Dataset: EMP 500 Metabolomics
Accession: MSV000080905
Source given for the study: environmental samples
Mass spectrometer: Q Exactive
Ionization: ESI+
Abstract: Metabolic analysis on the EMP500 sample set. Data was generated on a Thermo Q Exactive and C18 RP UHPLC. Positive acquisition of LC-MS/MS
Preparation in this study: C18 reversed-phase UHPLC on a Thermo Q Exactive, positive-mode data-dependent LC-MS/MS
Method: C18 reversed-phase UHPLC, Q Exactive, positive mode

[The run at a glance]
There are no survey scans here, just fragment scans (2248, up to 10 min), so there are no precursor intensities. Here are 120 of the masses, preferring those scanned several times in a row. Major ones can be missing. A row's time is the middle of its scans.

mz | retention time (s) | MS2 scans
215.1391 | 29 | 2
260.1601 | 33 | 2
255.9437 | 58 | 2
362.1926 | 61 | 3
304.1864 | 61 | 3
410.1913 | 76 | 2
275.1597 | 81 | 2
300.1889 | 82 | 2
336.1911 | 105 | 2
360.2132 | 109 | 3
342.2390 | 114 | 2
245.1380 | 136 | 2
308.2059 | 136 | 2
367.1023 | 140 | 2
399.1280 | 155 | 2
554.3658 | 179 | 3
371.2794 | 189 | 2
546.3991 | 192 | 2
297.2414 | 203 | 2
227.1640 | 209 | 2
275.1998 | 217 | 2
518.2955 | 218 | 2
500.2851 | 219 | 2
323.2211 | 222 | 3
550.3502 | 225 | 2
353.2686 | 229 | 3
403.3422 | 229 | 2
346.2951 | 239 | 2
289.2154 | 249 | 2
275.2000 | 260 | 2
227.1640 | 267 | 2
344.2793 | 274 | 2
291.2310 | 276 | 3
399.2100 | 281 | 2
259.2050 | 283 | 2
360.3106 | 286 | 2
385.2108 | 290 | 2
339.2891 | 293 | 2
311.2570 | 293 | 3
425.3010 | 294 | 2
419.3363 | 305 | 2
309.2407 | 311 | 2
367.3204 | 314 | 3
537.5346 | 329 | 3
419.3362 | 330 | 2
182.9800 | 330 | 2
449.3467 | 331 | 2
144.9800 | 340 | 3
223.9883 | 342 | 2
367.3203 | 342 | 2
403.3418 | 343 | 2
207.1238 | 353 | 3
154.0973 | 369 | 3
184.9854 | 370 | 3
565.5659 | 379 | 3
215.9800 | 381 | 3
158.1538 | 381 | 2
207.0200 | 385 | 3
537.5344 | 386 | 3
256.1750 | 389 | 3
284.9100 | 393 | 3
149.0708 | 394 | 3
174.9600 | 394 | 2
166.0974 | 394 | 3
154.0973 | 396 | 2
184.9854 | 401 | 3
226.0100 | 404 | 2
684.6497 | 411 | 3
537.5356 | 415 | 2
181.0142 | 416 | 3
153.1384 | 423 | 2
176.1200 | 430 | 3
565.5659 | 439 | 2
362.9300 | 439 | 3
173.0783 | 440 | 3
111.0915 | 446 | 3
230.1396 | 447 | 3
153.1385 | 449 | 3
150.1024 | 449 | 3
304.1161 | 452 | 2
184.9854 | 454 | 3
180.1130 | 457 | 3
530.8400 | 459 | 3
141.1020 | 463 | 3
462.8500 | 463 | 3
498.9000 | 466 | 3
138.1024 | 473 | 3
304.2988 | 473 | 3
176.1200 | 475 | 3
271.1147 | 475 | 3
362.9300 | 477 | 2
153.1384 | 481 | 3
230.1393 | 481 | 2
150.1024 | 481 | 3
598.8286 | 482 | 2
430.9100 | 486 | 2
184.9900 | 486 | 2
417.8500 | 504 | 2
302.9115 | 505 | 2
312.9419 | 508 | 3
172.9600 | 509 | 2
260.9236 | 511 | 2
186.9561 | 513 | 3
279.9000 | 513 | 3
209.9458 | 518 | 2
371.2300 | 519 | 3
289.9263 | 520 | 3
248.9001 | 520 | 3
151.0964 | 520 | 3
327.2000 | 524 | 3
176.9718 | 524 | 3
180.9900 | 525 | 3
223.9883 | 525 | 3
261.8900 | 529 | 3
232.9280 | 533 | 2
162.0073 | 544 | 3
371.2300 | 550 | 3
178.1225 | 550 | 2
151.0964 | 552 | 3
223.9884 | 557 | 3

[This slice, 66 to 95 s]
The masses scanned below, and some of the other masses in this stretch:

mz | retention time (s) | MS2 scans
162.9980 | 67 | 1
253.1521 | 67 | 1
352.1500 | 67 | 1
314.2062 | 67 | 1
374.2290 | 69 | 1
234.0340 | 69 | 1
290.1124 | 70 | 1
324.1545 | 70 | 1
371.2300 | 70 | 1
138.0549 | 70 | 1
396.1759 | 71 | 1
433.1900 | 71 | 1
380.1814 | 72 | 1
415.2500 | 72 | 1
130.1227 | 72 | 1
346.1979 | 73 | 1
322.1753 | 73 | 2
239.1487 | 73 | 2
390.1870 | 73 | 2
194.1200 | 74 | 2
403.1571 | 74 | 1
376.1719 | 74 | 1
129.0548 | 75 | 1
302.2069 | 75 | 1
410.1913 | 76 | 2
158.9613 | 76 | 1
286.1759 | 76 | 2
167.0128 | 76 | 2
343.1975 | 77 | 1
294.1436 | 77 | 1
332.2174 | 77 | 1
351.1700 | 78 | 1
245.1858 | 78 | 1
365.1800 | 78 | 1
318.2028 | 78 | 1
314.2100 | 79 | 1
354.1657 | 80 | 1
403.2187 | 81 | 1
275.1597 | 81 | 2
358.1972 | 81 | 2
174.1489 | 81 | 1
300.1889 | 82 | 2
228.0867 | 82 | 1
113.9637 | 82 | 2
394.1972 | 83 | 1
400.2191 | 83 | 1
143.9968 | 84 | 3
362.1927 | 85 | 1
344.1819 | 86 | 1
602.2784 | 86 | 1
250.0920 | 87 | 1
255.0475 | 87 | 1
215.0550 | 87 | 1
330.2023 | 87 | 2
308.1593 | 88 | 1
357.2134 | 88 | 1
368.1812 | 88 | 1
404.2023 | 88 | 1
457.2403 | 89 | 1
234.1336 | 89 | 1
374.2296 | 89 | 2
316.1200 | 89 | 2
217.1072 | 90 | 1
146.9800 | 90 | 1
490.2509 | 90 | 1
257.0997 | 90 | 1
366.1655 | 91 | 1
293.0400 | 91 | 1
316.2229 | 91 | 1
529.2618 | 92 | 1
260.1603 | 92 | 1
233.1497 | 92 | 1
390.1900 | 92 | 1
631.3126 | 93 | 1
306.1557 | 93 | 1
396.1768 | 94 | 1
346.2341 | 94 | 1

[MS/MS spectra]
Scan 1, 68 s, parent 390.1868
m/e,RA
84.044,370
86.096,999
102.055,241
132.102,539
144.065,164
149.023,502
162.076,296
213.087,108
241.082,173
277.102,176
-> C16H28N3O8+; most likely C16H27N3O8 as [M+H]+. No structure assigned.
Annotated peaks: m/z 84.044 C4H6NO+; m/z 86.096 C5H12N+; m/z 102.055 C4H8NO2+; m/z 132.102 C6H14NO2+; m/z 144.065 C6H10NO3+; m/z 149.023 C8H5O3+; m/z 162.076 C6H12NO4+; m/z 213.087 C9H13N2O4+ (loss of C7H15NO4); m/z 241.082 C10H13N2O5+ (loss of C6H15NO3); m/z 277.102 C10H17N2O7+ (loss of C6H11NO)

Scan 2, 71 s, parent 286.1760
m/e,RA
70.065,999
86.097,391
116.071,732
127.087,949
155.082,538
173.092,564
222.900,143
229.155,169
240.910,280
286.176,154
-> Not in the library, but it fragments like diprotin A (CCC(C)C(N)C(=O)N1CCCC1C(=O)NC(C(=O)O)C(C)CC) offset by -56.0626 = -C4H8. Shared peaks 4, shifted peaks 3. Formula C13H23N3O4, [M+H]+. The scaffold is a hypothesis.
Annotated peaks: m/z 70.065 C4H8N+; m/z 86.097 C5H12N+; m/z 116.071 C5H10NO2+ (loss of C8H14N2O2); m/z 127.087 C6H11N2O+ (loss of C7H13NO3); m/z 155.082 C7H11N2O2+ (loss of C6H13NO2); m/z 173.092 C7H13N2O3+ (loss of C6H11NO); m/z 229.155 C11H21N2O3+ (loss of C2H3NO); m/z 286.176 C13H24N3O4+ precursor

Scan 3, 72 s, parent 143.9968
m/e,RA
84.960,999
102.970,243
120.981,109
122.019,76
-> Likely inorganic or metal-containing ion.

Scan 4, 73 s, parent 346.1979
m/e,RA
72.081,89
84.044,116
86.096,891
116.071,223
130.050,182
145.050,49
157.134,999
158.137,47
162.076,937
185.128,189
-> C15H28N3O6+; most likely C15H27N3O6 as [M+H]+. No structure assigned.
Annotated peaks: m/z 72.081 C4H10N+; m/z 84.044 C4H6NO+; m/z 86.096 C5H12N+; m/z 116.071 C5H10NO2+; m/z 130.050 C5H8NO3+; m/z 145.050 C6H9O4+; m/z 157.134 C8H17N2O+ (loss of C7H11NO5); m/z 162.076 C6H12NO4+ (loss of C9H16N2O2); m/z 185.128 C9H17N2O2+ (loss of C6H11NO4)

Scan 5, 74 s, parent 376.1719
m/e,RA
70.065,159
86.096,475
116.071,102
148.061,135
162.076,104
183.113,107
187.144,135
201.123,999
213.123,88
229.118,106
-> C15H26N3O8+; most likely C15H25N3O8 as [M+H]+. No structure assigned.
Annotated peaks: m/z 70.065 C4H8N+; m/z 86.096 C5H12N+; m/z 116.071 C5H10NO2+; m/z 148.061 C5H10NO4+; m/z 162.076 C6H12NO4+; m/z 183.113 C9H15N2O2+ (loss of C6H11NO6); m/z 187.144 C9H19N2O2+ (loss of C6H7NO6); m/z 201.123 C9H17N2O3+ (loss of C6H9NO5); m/z 213.123 C10H17N2O3+ (loss of C5H9NO5); m/z 229.118 C10H17N2O4+ (loss of C5H9NO4)
Candidates for C15H25N3O8 [M+H]+, with the chance of each: 7% Asp-Ile-Glu, CCC(C)C(NC(=O)C(N)CC(=O)O)C(=O)NC(CCC(=O)O)C(=O)O; 5% Asp-Leu-Glu, CC(C)CC(NC(=O)C(N)CC(=O)O)C(=O)NC(CCC(=O)O)C(=O)O; 88% other

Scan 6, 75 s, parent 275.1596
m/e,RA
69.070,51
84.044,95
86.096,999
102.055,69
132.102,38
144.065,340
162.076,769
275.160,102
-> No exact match. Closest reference: Leu-Glu, CC(C)CC(N)C(=O)NC(CCC(=O)O)C(=O)O ([M+H]+ 261.1445), shifted by +14.0157 (+CH2). (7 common, 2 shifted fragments) So [M+H]+ of C12H22N2O5. Reads as one more CH2 (methylated form or homolog). Treat the relationship as a lead only.
Annotated peaks: m/z 69.070 C5H9+; m/z 84.044 C4H6NO+ (loss of C8H17NO4); m/z 86.096 C5H12N+ (loss of C7H11NO5); m/z 102.055 C4H8NO2+ (loss of C8H15NO3); m/z 132.102 C6H14NO2+ (loss of C6H9NO3); m/z 144.065 C6H10NO3+ (loss of C6H13NO2); m/z 162.076 C6H12NO4+ (loss of C6H11NO); m/z 275.160 C12H23N2O5+ precursor

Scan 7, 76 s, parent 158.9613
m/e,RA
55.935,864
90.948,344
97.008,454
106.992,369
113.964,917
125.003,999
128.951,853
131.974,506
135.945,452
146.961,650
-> Likely salt cluster ion.

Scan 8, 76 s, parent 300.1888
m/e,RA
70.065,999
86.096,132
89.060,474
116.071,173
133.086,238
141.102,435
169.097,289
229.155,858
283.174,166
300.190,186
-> By mass alone: 116.071 C5H10NO2+, 89.060 C4H9O2+, 86.096 C5H12N+, 70.065 C4H8N+. Formula: undetermined. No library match.

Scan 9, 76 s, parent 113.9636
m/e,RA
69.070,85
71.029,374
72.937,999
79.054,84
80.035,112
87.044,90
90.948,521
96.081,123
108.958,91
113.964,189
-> Probably not a sample metabolite as such: iron adduct ion, FeC2H4NO+.

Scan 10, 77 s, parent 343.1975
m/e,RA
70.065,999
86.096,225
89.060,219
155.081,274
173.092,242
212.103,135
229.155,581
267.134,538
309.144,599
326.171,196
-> [M+H]+ of C15H26N4O5; a weak lead is Asn-Pro-Ile, CCC(C)C(NC(=O)C1CCCN1C(=O)C(N)CC(N)=O)C(=O)O or something close to it.
Annotated peaks: m/z 70.065 C4H8N+; m/z 86.096 C5H12N+; m/z 89.060 C4H9O2+; m/z 155.081 C7H11N2O2+ (loss of C8H16N2O3); m/z 173.092 C7H13N2O3+ (loss of C8H14N2O2); m/z 212.103 C9H14N3O3+ (loss of C6H13NO2); m/z 229.155 C11H21N2O3+ (loss of C4H6N2O2); m/z 267.134 C13H19N2O4+ (loss of C2H8N2O); m/z 326.171 C15H24N3O5+ (loss of NH3)
Candidates for C15H26N4O5 [M+H]+, with the chance of each: 13% Asn-Pro-Ile, CCC(C)C(NC(=O)C1CCCN1C(=O)C(N)CC(N)=O)C(=O)O; 8% Asn-Pro-Leu, CC(C)CC(NC(=O)C1CCCN1C(=O)C(N)CC(N)=O)C(=O)O; 79% other

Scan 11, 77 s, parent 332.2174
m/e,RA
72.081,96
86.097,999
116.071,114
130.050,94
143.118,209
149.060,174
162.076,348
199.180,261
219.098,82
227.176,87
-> C15H30N3O5+; most likely C15H29N3O5 as [M+H]+. No structure assigned.
Annotated peaks: m/z 72.081 C4H10N+; m/z 86.097 C5H12N+; m/z 116.071 C5H10NO2+; m/z 130.050 C5H8NO3+; m/z 143.118 C7H15N2O+ (loss of C8H15NO4); m/z 149.060 C9H9O2+; m/z 162.076 C6H12NO4+ (loss of C9H18N2O); m/z 199.180 C11H23N2O+ (loss of C4H7NO4); m/z 219.098 C8H15N2O5+ (loss of C7H15N); m/z 227.176 C12H23N2O2+ (loss of C3H7NO3)
Candidates for C15H29N3O5 [M+H]+, with the chance of each: 7% Leu-Leu-Ser, CC(C)CC(N)C(=O)NC(CC(C)C)C(=O)NC(CO)C(=O)O; 3% Ile-Leu-Ser, CCC(C)C(N)C(=O)NC(CC(C)C)C(=O)NC(CO)C(=O)O; 90% other

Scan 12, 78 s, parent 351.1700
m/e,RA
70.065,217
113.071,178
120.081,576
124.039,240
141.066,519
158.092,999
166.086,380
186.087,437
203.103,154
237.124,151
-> Best ion formula, uncertain: C21H23N2O3+.
Annotated peaks: m/z 70.065 C4H8N+; m/z 113.071 C5H9N2O+; m/z 120.081 C8H10N+; m/z 124.039 C6H6NO2+; m/z 141.066 C6H9N2O2+; m/z 166.086 C9H12NO2+ (loss of C12H11NO); m/z 237.124 C12H17N2O3+ (loss of C9H6)

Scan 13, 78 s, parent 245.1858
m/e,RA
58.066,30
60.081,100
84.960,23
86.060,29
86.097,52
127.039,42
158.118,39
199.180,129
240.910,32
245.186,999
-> The ion is C12H25N2O3+.
Annotated peaks: m/z 58.066 C3H8N+ (loss of C9H17NO3); m/z 60.081 C3H10N+ (loss of C9H15NO3); m/z 86.060 C4H8NO+ (loss of C8H17NO2); m/z 86.097 C5H12N+ (loss of C7H13NO3); m/z 127.039 C6H7O3+; m/z 158.118 C8H16NO2+ (loss of C4H9NO); m/z 199.180 C11H23N2O+ (loss of CH2O2); m/z 245.186 C12H25N2O3+ precursor

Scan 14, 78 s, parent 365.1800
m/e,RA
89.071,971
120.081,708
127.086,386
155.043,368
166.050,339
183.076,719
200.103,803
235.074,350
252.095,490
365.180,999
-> Appears at about the same time as scan 10, and together they fit one molecule, C15H26N4O5, as [M+H]+ there and [M+Na]+ here. [M+Na]+ of C15H26N4O5; a weak lead is Asn-Pro-Ile, CCC(C)C(NC(=O)C1CCCN1C(=O)C(N)CC(N)=O)C(=O)O or something close to it. Another ion of the same compound would help confirm this.
Annotated peaks: m/z 89.071 C3H9N2O+; m/z 120.081 C8H10N+; m/z 127.086 C6H11N2O+; m/z 155.043 C4H8N2NaO3+; m/z 166.050 C8H8NO3+ (loss of C7H18N3NaO2); m/z 183.076 C8H11N2O3+ (loss of C7H15N2NaO2); m/z 200.103 C8H14N3O3+ (loss of C7H12NNaO2); m/z 252.095 C9H15N3NaO4+ (loss of C6H11NO); m/z 365.180 C15H26N4NaO5+ precursor

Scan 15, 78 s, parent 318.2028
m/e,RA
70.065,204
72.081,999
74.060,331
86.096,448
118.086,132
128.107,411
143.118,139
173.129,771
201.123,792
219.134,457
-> C14H28N3O5+; most likely C14H27N3O5 as [M+H]+. No structure assigned.
Annotated peaks: m/z 70.065 C4H8N+; m/z 72.081 C4H10N+; m/z 74.060 C3H8NO+; m/z 86.096 C5H12N+; m/z 118.086 C5H12NO2+; m/z 128.107 C7H14NO+ (loss of C7H14N2O4); m/z 143.118 C7H15N2O+ (loss of C7H13NO4); m/z 173.129 C8H17N2O2+ (loss of C6H11NO3); m/z 201.123 C9H17N2O3+ (loss of C5H11NO2); m/z 219.134 C9H19N2O4+ (loss of C5H9NO)
Candidates for C14H27N3O5 [M+H]+, with the chance of each: 49% Val-Thr-Val, CC(C)C(N)C(=O)NC(C(=O)NC(C(=O)O)C(C)C)C(C)O; 51% other

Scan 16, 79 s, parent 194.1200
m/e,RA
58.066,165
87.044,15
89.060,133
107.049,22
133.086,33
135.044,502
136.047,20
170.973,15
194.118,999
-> C11H16NO2+; most likely C11H15NO2 as [M+H]+. No structure assigned.
Annotated peaks: m/z 58.066 C3H8N+ (loss of C8H8O2); m/z 107.049 C7H7O+ (loss of C4H9NO); m/z 135.044 C8H7O2+ (loss of C3H9N); m/z 194.118 C11H16NO2+ precursor
Candidates for C11H15NO2 [M+H]+, with the chance of each: 20% Butyl 4-aminobenzoate, CCCCOC(=O)c1ccc(N)cc1; 4% pentyl pyridine-4-carboxylate, CCCCCOC(=O)c1ccncc1; 76% other

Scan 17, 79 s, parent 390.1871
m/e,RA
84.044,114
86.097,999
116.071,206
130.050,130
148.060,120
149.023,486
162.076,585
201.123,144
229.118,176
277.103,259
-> C16H28N3O8+; most likely C16H27N3O8 as [M+H]+. No structure assigned.
Annotated peaks: m/z 84.044 C4H6NO+; m/z 86.097 C5H12N+; m/z 116.071 C5H10NO2+; m/z 130.050 C5H8NO3+; m/z 148.060 C5H10NO4+; m/z 149.023 C8H5O3+; m/z 162.076 C6H12NO4+; m/z 201.123 C9H17N2O3+ (loss of C7H11NO5); m/z 229.118 C10H17N2O4+ (loss of C6H11NO4); m/z 277.103 C10H17N2O7+ (loss of C6H11NO)

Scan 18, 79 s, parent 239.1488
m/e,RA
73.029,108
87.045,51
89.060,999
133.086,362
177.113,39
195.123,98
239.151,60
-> [M+H]+ of C10H22O6, probably pentaethylene glycol, OCCOCCOCCOCCOCCO. Likely class: Organooxygen compounds.
Annotated peaks: m/z 73.029 C3H5O2+; m/z 87.045 C4H7O2+; m/z 89.060 C4H9O2+ (*CCOCCO); m/z 133.086 C6H13O3+ (*CCOCCOCCO); m/z 195.123 C8H19O5+ (loss of C2H4O); m/z 239.151 C10H23O6+ precursor
Candidates for C10H22O6 [M+H]+, with the chance of each: 87% pentaethylene glycol, OCCOCCOCCOCCOCCO; 13% other

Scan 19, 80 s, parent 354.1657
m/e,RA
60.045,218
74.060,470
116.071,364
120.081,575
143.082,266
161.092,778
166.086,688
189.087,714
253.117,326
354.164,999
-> [M+H]+ of C16H23N3O6; a weak lead is Thr-Ser-Phe, CC(O)C(N)C(=O)NC(CO)C(=O)NC(Cc1ccccc1)C(=O)O or something close to it. Likely class: Polypeptides.
Annotated peaks: m/z 60.045 C2H6NO+; m/z 74.060 C3H8NO+; m/z 116.071 C5H10NO2+; m/z 120.081 C8H10N+; m/z 143.082 C6H11N2O2+; m/z 161.092 C6H13N2O3+ (loss of C10H11NO3); m/z 166.086 C9H12NO2+ (loss of C7H12N2O4); m/z 189.087 C7H13N2O4+ (loss of C9H11NO2); m/z 253.117 C12H17N2O4+ (loss of C4H7NO2); m/z 354.164 C16H24N3O6+ precursor

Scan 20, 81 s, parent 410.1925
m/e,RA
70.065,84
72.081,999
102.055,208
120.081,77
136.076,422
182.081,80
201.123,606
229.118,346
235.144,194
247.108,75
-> C19H28N3O7+; most likely C19H27N3O7 as [M+H]+. No structure assigned. Likely class: Polypeptides.
Annotated peaks: m/z 70.065 C4H8N+; m/z 72.081 C4H10N+; m/z 102.055 C4H8NO2+; m/z 120.081 C8H10N+; m/z 136.076 C8H10NO+; m/z 182.081 C9H12NO3+; m/z 201.123 C9H17N2O3+; m/z 229.118 C10H17N2O4+ (loss of C9H11NO3); m/z 235.144 C13H19N2O2+ (loss of C6H9NO5); m/z 247.108 C13H15N2O3+ (loss of C6H13NO4)
Candidates for C19H27N3O7 [M+H]+, with the chance of each: 44% Val-Glu-Tyr, CC(C)C(N)C(=O)NC(CCC(=O)O)C(=O)NC(Cc1ccc(O)cc1)C(=O)O; 5% Glu-Val-Tyr, CC(C)C(NC(=O)C(N)CCC(=O)O)C(=O)NC(Cc1ccc(O)cc1)C(=O)O; 51% other

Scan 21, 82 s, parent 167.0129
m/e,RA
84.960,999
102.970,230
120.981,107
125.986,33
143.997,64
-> Likely inorganic or metal-containing ion.

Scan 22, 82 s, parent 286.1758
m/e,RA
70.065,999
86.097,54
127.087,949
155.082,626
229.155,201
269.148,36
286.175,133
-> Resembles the [M+H]+ spectrum of diprotin A (CCC(C)C(N)C(=O)N1CCCC1C(=O)NC(C(=O)O)C(C)CC, m/z 342.2387); the precursor differs by -C4H8. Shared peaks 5, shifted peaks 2. So [M+H]+ of C13H23N3O4. Treat the relationship as a lead only.
Annotated peaks: m/z 70.065 C4H8N+; m/z 86.097 C5H12N+; m/z 127.087 C6H11N2O+ (loss of C7H13NO3); m/z 155.082 C7H11N2O2+ (loss of C6H13NO2); m/z 229.155 C11H21N2O3+ (loss of C2H3NO); m/z 286.175 C13H24N3O4+ precursor

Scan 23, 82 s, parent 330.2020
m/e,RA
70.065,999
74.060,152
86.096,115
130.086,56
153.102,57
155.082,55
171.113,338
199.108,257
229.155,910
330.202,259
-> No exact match. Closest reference: H-thr-pro-oh, CC(O)C(N)C(=O)N1CCCC1C(=O)O ([M+H]+ 217.1183), shifted by +113.0841 (+C6H11NO). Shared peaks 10, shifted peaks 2. Likely C15H27N3O5, observed as [M+H]+. The formula is firmer than the structure.
Annotated peaks: m/z 70.065 C4H8N+; m/z 74.060 C3H8NO+; m/z 86.096 C5H12N+; m/z 130.086 C6H12NO2+; m/z 153.102 C8H13N2O+ (loss of C7H15NO4); m/z 155.082 C7H11N2O2+ (loss of C8H17NO3); m/z 171.113 C8H15N2O2+ (loss of C7H13NO3); m/z 199.108 C9H15N2O3+ (loss of C6H13NO2); m/z 229.155 C11H21N2O3+ (loss of C4H7NO2); m/z 330.202 C15H28N3O5+ precursor

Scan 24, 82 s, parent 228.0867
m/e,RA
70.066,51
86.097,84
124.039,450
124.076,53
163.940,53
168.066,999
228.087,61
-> Best ion formula, uncertain: C10H14NO5+.
Annotated peaks: m/z 70.066 C4H8N+ (loss of C6H6O5); m/z 124.039 C6H6NO2+ (loss of C4H8O3); m/z 124.076 C7H10NO+ (loss of C3H4O4); m/z 168.066 C8H10NO3+ (loss of C2H4O2); m/z 228.087 C10H14NO5+ precursor

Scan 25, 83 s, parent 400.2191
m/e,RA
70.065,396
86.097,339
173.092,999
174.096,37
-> Best ion formula, uncertain: C17H30N5O6+. This scan alone may not settle the call.
Annotated peaks: m/z 70.065 C4H8N+; m/z 86.097 C5H12N+; m/z 173.092 C7H13N2O3+

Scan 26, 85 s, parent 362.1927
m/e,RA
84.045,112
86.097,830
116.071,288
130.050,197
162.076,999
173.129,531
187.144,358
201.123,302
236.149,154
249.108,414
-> C15H28N3O7+; most likely C15H27N3O7 as [M+H]+. No structure assigned.
Annotated peaks: m/z 84.045 C4H6NO+; m/z 86.097 C5H12N+; m/z 116.071 C5H10NO2+; m/z 130.050 C5H8NO3+; m/z 162.076 C6H12NO4+; m/z 173.129 C8H17N2O2+ (loss of C7H11NO5); m/z 187.144 C9H19N2O2+ (loss of C6H9NO5); m/z 201.123 C9H17N2O3+ (loss of C6H11NO4); m/z 236.149 C10H22NO5+ (loss of C5H6N2O2); m/z 249.108 C9H17N2O6+ (loss of C6H11NO)

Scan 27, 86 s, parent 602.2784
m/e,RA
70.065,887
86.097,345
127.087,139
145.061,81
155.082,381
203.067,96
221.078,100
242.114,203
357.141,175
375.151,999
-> Best ion formula, uncertain: C24H40N7O11+. This scan alone may not settle the call.
Annotated peaks: m/z 70.065 C4H8N+; m/z 86.097 C5H12N+; m/z 127.087 C6H11N2O+; m/z 145.061 C5H9N2O3+; m/z 155.082 C7H11N2O2+; m/z 375.151 C14H23N4O8+

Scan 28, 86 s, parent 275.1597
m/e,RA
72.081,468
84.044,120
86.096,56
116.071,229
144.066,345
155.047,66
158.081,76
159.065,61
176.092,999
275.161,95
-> C12H23N2O5+; most likely C12H22N2O5 as [M+H]+. No structure assigned. Likely class: Carboxylic acids and derivatives.
Annotated peaks: m/z 72.081 C4H10N+; m/z 84.044 C4H6NO+ (loss of C8H17NO4); m/z 86.096 C5H12N+ (loss of C7H11NO5); m/z 116.071 C5H10NO2+ (loss of C7H13NO3); m/z 144.066 C6H10NO3+ (loss of C6H13NO2); m/z 158.081 C7H12NO3+ (loss of C5H11NO2); m/z 159.065 C7H11O4+ (loss of C5H12N2O); m/z 176.092 C7H14NO4+ (loss of C5H9NO); m/z 275.161 C12H23N2O5+ precursor

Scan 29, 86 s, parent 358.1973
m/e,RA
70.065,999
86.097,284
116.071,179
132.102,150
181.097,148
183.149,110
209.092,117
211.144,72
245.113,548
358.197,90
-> C16H28N3O6+; most likely C16H27N3O6 as [M+H]+. No structure assigned.
Annotated peaks: m/z 70.065 C4H8N+; m/z 86.097 C5H12N+; m/z 116.071 C5H10NO2+; m/z 132.102 C6H14NO2+; m/z 181.097 C9H13N2O2+ (loss of C7H15NO4); m/z 183.149 C10H19N2O+ (loss of C6H9NO5); m/z 209.092 C10H13N2O3+ (loss of C6H15NO3); m/z 211.144 C11H19N2O2+ (loss of C5H9NO4); m/z 245.113 C10H17N2O5+ (loss of C6H11NO); m/z 358.197 C16H28N3O6+ precursor

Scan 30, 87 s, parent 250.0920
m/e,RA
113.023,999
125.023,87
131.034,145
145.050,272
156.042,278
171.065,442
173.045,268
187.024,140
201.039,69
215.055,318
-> C9H16NO7+; most likely C9H12O7 as [M+NH4]+. No structure assigned.
Annotated peaks: m/z 113.023 C5H5O3+ (loss of C4H11NO4); m/z 125.023 C6H5O3+; m/z 131.034 C5H7O4+ (loss of C4H9NO3); m/z 145.050 C6H9O4+ (loss of C3H7NO3); m/z 156.042 C7H8O4+•; m/z 171.065 C8H11O4+ (loss of CH5NO3); m/z 173.045 C7H9O5+ (loss of C2H7NO2); m/z 187.024 C7H7O6+; m/z 201.039 C8H9O6+; m/z 215.055 C9H11O6+ (loss of H2O + NH3)

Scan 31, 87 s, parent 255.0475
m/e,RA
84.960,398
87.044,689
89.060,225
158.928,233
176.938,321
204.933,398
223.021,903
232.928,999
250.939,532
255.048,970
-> Comes out with scan 30, and the two masses fit one molecule, C9H12O7, as [M+NH4]+ there and [M+Na]+ here. That would make the ion C9H12NaO7+.

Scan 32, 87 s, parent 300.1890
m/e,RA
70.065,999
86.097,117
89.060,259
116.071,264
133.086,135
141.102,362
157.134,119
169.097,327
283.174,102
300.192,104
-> C14H26N3O4+; most likely C14H25N3O4 as [M+H]+. No structure assigned. Likely class: Carboxylic acids and derivatives.
Annotated peaks: m/z 70.065 C4H8N+; m/z 86.097 C5H12N+; m/z 116.071 C5H10NO2+ (loss of C9H16N2O2); m/z 141.102 C7H13N2O+ (loss of C7H13NO3); m/z 157.134 C8H17N2O+ (loss of C6H9NO3); m/z 169.097 C8H13N2O2+ (loss of C6H13NO2); m/z 300.192 C14H26N3O4+ precursor
Candidates for C14H25N3O4 [M+H]+, with the chance of each: 21% Ala-Ile-Pro, CCC(C)C(NC(=O)C(C)N)C(=O)N1CCCC1C(=O)O; 7% Ala-Leu-Pro, CC(C)CC(NC(=O)C(C)N)C(=O)N1CCCC1C(=O)O; 72% other

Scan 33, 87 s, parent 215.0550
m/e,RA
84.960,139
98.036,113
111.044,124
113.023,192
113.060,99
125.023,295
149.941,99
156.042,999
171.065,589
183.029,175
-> Appears at about the same time as scan 30, and the two masses fit one molecule, C9H12O7, as [M+NH4]+ there and [M+H-H2O]+ here. That would make the ion C9H11O6+.
Annotated peaks: m/z 111.044 C6H7O2+ (loss of C3H4O4); m/z 113.023 C5H5O3+ (loss of C4H6O3); m/z 113.060 C6H9O2+ (loss of C3H2O4); m/z 125.023 C6H5O3+ (loss of C3H6O3); m/z 156.042 C7H8O4+•; m/z 171.065 C8H11O4+ (loss of CO2); m/z 183.029 C8H7O5+ (loss of CH4O)

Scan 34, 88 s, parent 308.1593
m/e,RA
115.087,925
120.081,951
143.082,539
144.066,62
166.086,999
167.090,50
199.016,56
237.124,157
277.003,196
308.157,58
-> C15H22N3O4+; most likely C15H21N3O4 as [M+H]+. No structure assigned.
Annotated peaks: m/z 115.087 C5H11N2O+ (loss of C10H11NO3); m/z 120.081 C8H10N+ (loss of C7H12N2O4); m/z 143.082 C6H11N2O2+ (loss of C9H11NO2); m/z 144.066 C6H10NO3+ (loss of C9H12N2O); m/z 166.086 C9H12NO2+ (loss of C6H10N2O2); m/z 237.124 C12H17N2O3+ (loss of C3H5NO); m/z 308.157 C15H22N3O4+ precursor

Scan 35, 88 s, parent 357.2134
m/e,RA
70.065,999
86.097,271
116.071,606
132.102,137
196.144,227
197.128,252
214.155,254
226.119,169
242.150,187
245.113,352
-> C16H29N4O5+; most likely C16H28N4O5 as [M+H]+. No structure assigned. Likely class: Carboxylic acids and derivatives.
Annotated peaks: m/z 70.065 C4H8N+; m/z 86.097 C5H12N+; m/z 116.071 C5H10NO2+; m/z 132.102 C6H14NO2+; m/z 196.144 C10H18N3O+ (loss of C6H11NO4); m/z 197.128 C10H17N2O2+ (loss of C6H12N2O3); m/z 214.155 C10H20N3O2+ (loss of C6H9NO3); m/z 226.119 C10H16N3O3+ (loss of C6H13NO2); m/z 242.150 C11H20N3O3+ (loss of C5H9NO2); m/z 245.113 C10H17N2O5+ (loss of C6H12N2)
Candidates for C16H28N4O5 [M+H]+, with the chance of each: 14% Gln-Ile-Pro, CCC(C)C(NC(=O)C(N)CCC(N)=O)C(=O)N1CCCC1C(=O)O; 8% Gln-Leu-Pro, CC(C)CC(NC(=O)C(N)CCC(N)=O)C(=O)N1CCCC1C(=O)O; 78% other

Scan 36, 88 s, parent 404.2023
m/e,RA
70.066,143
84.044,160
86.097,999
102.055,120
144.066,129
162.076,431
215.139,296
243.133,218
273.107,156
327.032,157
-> C17H30N3O8+; most likely C17H29N3O8 as [M+H]+. No structure assigned.
Annotated peaks: m/z 70.066 C4H8N+; m/z 84.044 C4H6NO+; m/z 86.097 C5H12N+; m/z 102.055 C4H8NO2+; m/z 144.066 C6H10NO3+; m/z 162.076 C6H12NO4+; m/z 215.139 C10H19N2O3+ (loss of C7H11NO5); m/z 243.133 C11H19N2O4+ (loss of C6H11NO4); m/z 273.107 C11H17N2O6+ (loss of C6H13NO2)

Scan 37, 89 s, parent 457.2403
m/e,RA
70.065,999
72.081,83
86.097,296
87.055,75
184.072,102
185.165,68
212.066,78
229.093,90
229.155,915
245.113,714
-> C19H33N6O7+; most likely C19H32N6O7 as [M+H]+. No structure assigned. Likely class: Polypeptides.
Annotated peaks: m/z 70.065 C4H8N+; m/z 72.081 C4H10N+; m/z 86.097 C5H12N+; m/z 87.055 C3H7N2O+; m/z 184.072 C7H10N3O3+; m/z 185.165 C10H21N2O+; m/z 212.066 C8H10N3O4+; m/z 229.093 C8H13N4O4+; m/z 229.155 C11H21N2O3+; m/z 245.113 C10H17N2O5+

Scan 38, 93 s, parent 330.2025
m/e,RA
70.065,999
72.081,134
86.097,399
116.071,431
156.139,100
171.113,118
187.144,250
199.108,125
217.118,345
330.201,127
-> C15H28N3O5+; most likely C15H27N3O5 as [M+H]+. No structure assigned. Likely class: Carboxylic acids and derivatives.
Annotated peaks: m/z 70.065 C4H8N+; m/z 72.081 C4H10N+; m/z 86.097 C5H12N+; m/z 116.071 C5H10NO2+; m/z 156.139 C9H18NO+ (loss of C6H10N2O4); m/z 171.113 C8H15N2O2+ (loss of C7H13NO3); m/z 187.144 C9H19N2O2+ (loss of C6H9NO3); m/z 199.108 C9H15N2O3+ (loss of C6H13NO2); m/z 217.118 C9H17N2O4+ (loss of C6H11NO); m/z 330.201 C15H28N3O5+ precursor
Candidates for C15H27N3O5 [M+H]+, with the chance of each: 18% Thr-Ile-Pro, CCC(C)C(NC(=O)C(N)C(C)O)C(=O)N1CCCC1C(=O)O; 4% Thr-Pro-Ile, CCC(C)C(NC(=O)C1CCCN1C(=O)C(N)C(C)O)C(=O)O; 78% other

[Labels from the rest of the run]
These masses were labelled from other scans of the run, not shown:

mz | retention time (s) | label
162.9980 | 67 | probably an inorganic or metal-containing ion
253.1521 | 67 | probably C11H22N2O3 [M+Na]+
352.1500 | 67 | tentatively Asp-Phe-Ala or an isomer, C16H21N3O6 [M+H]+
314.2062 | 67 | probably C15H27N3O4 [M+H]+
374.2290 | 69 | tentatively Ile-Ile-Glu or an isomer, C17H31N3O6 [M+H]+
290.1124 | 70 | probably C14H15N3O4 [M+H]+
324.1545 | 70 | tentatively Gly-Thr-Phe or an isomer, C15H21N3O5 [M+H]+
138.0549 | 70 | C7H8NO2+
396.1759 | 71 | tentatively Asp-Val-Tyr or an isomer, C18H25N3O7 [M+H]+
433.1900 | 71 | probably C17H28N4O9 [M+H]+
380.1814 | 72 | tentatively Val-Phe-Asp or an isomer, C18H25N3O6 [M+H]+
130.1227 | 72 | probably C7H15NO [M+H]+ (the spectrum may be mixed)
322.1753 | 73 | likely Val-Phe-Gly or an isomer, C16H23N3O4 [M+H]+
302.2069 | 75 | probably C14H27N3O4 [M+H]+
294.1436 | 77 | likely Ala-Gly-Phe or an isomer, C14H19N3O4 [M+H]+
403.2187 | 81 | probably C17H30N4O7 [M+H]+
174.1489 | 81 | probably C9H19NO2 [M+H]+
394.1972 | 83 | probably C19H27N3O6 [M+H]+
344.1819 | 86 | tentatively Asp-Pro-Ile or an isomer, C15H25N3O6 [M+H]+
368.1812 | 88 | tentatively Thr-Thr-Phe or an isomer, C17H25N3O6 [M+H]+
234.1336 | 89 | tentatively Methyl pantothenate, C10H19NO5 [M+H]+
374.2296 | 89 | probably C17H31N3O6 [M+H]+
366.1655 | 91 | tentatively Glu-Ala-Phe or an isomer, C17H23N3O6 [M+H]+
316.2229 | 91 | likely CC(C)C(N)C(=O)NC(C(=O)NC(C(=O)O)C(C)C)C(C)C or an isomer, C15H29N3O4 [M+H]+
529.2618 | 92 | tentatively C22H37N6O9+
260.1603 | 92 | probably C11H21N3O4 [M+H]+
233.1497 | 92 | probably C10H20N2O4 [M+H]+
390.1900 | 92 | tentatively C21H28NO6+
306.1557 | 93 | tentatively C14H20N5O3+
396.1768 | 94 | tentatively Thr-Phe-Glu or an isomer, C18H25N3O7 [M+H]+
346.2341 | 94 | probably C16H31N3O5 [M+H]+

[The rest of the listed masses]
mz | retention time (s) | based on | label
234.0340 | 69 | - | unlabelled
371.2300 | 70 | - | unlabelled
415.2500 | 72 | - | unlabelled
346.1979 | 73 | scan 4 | probably C15H27N3O6 [M+H]+
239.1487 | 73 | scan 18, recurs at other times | likely pentaethylene glycol, C10H22O6 [M+H]+, usually a lab contaminant (perhaps background, or a peak's tail)
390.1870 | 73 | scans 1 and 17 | probably C16H27N3O8 [M+H]+
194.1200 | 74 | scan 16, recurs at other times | probably C11H15NO2 [M+H]+ (perhaps background, or a peak's tail)
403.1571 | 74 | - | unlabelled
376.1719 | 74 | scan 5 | probably C15H25N3O8 [M+H]+
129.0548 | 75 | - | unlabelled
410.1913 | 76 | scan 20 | probably C19H27N3O7 [M+H]+
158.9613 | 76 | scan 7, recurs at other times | probably a salt cluster ion (perhaps background, or a peak's tail)
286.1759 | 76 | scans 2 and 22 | probably C13H23N3O4 [M+H]+
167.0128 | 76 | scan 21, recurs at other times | probably an inorganic or metal-containing ion (perhaps background, or a peak's tail)
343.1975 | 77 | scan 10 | tentatively Asn-Pro-Ile or an isomer, C15H26N4O5 [M+H]+
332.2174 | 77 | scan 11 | probably C15H29N3O5 [M+H]+
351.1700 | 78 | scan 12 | tentatively C21H23N2O3+
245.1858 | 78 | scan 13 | C12H25N2O3+
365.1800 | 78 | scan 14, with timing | probably [M+Na]+ of the molecule that gives 343.1975 (tentatively Asn-Pro-Ile or an isomer)
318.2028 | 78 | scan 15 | probably C14H27N3O5 [M+H]+
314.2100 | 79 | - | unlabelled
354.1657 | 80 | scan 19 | tentatively Thr-Ser-Phe or an isomer, C16H23N3O6 [M+H]+
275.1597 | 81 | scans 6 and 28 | probably C12H22N2O5 [M+H]+
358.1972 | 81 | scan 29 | probably C16H27N3O6 [M+H]+
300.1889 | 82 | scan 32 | probably C14H25N3O4 [M+H]+
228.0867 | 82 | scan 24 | tentatively C10H14NO5+
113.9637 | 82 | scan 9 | probably an iron adduct ion
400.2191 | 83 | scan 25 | tentatively C17H30N5O6+
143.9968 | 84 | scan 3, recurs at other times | probably an inorganic or metal-containing ion (perhaps background, or a peak's tail)
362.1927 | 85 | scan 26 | probably C15H27N3O7 [M+H]+
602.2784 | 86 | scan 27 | tentatively C24H40N7O11+
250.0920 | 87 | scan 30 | probably C9H12O7 [M+NH4]+
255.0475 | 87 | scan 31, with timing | probably [M+Na]+ of the molecule that gives 250.0920 (C9H12O7)
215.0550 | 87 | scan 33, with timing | probably [M+H-H2O]+ of the molecule that gives 250.0920 (C9H12O7)
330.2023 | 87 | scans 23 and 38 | probably C15H27N3O5 [M+H]+
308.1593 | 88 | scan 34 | probably C15H21N3O4 [M+H]+
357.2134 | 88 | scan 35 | probably C16H28N4O5 [M+H]+
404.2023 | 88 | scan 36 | probably C17H29N3O8 [M+H]+
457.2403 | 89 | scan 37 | probably C19H32N6O7 [M+H]+
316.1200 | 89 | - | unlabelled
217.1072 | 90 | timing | probably [M+H-NH3]+ of the molecule that gives 234.1336 (tentatively Methyl pantothenate)
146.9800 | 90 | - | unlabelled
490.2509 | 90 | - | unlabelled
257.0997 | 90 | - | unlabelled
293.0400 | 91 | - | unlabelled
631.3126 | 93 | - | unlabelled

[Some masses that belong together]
- At 77 s, 2 masses probably come from one molecule, tentatively Asn-Pro-Ile or an isomer (C15H26N4O5): 343.1975 [M+H]+ and 365.1800 [M+Na]+.
- At 87 s, 3 masses probably come from one molecule, C9H12O7: 250.0920 [M+NH4]+, 255.0475 [M+Na]+ and 215.0550 [M+H-H2O]+.
- At 89 s, 2 masses probably come from one molecule, tentatively Methyl pantothenate (C10H19NO5): 234.1336 [M+H]+ and 217.1072 [M+H-NH3]+.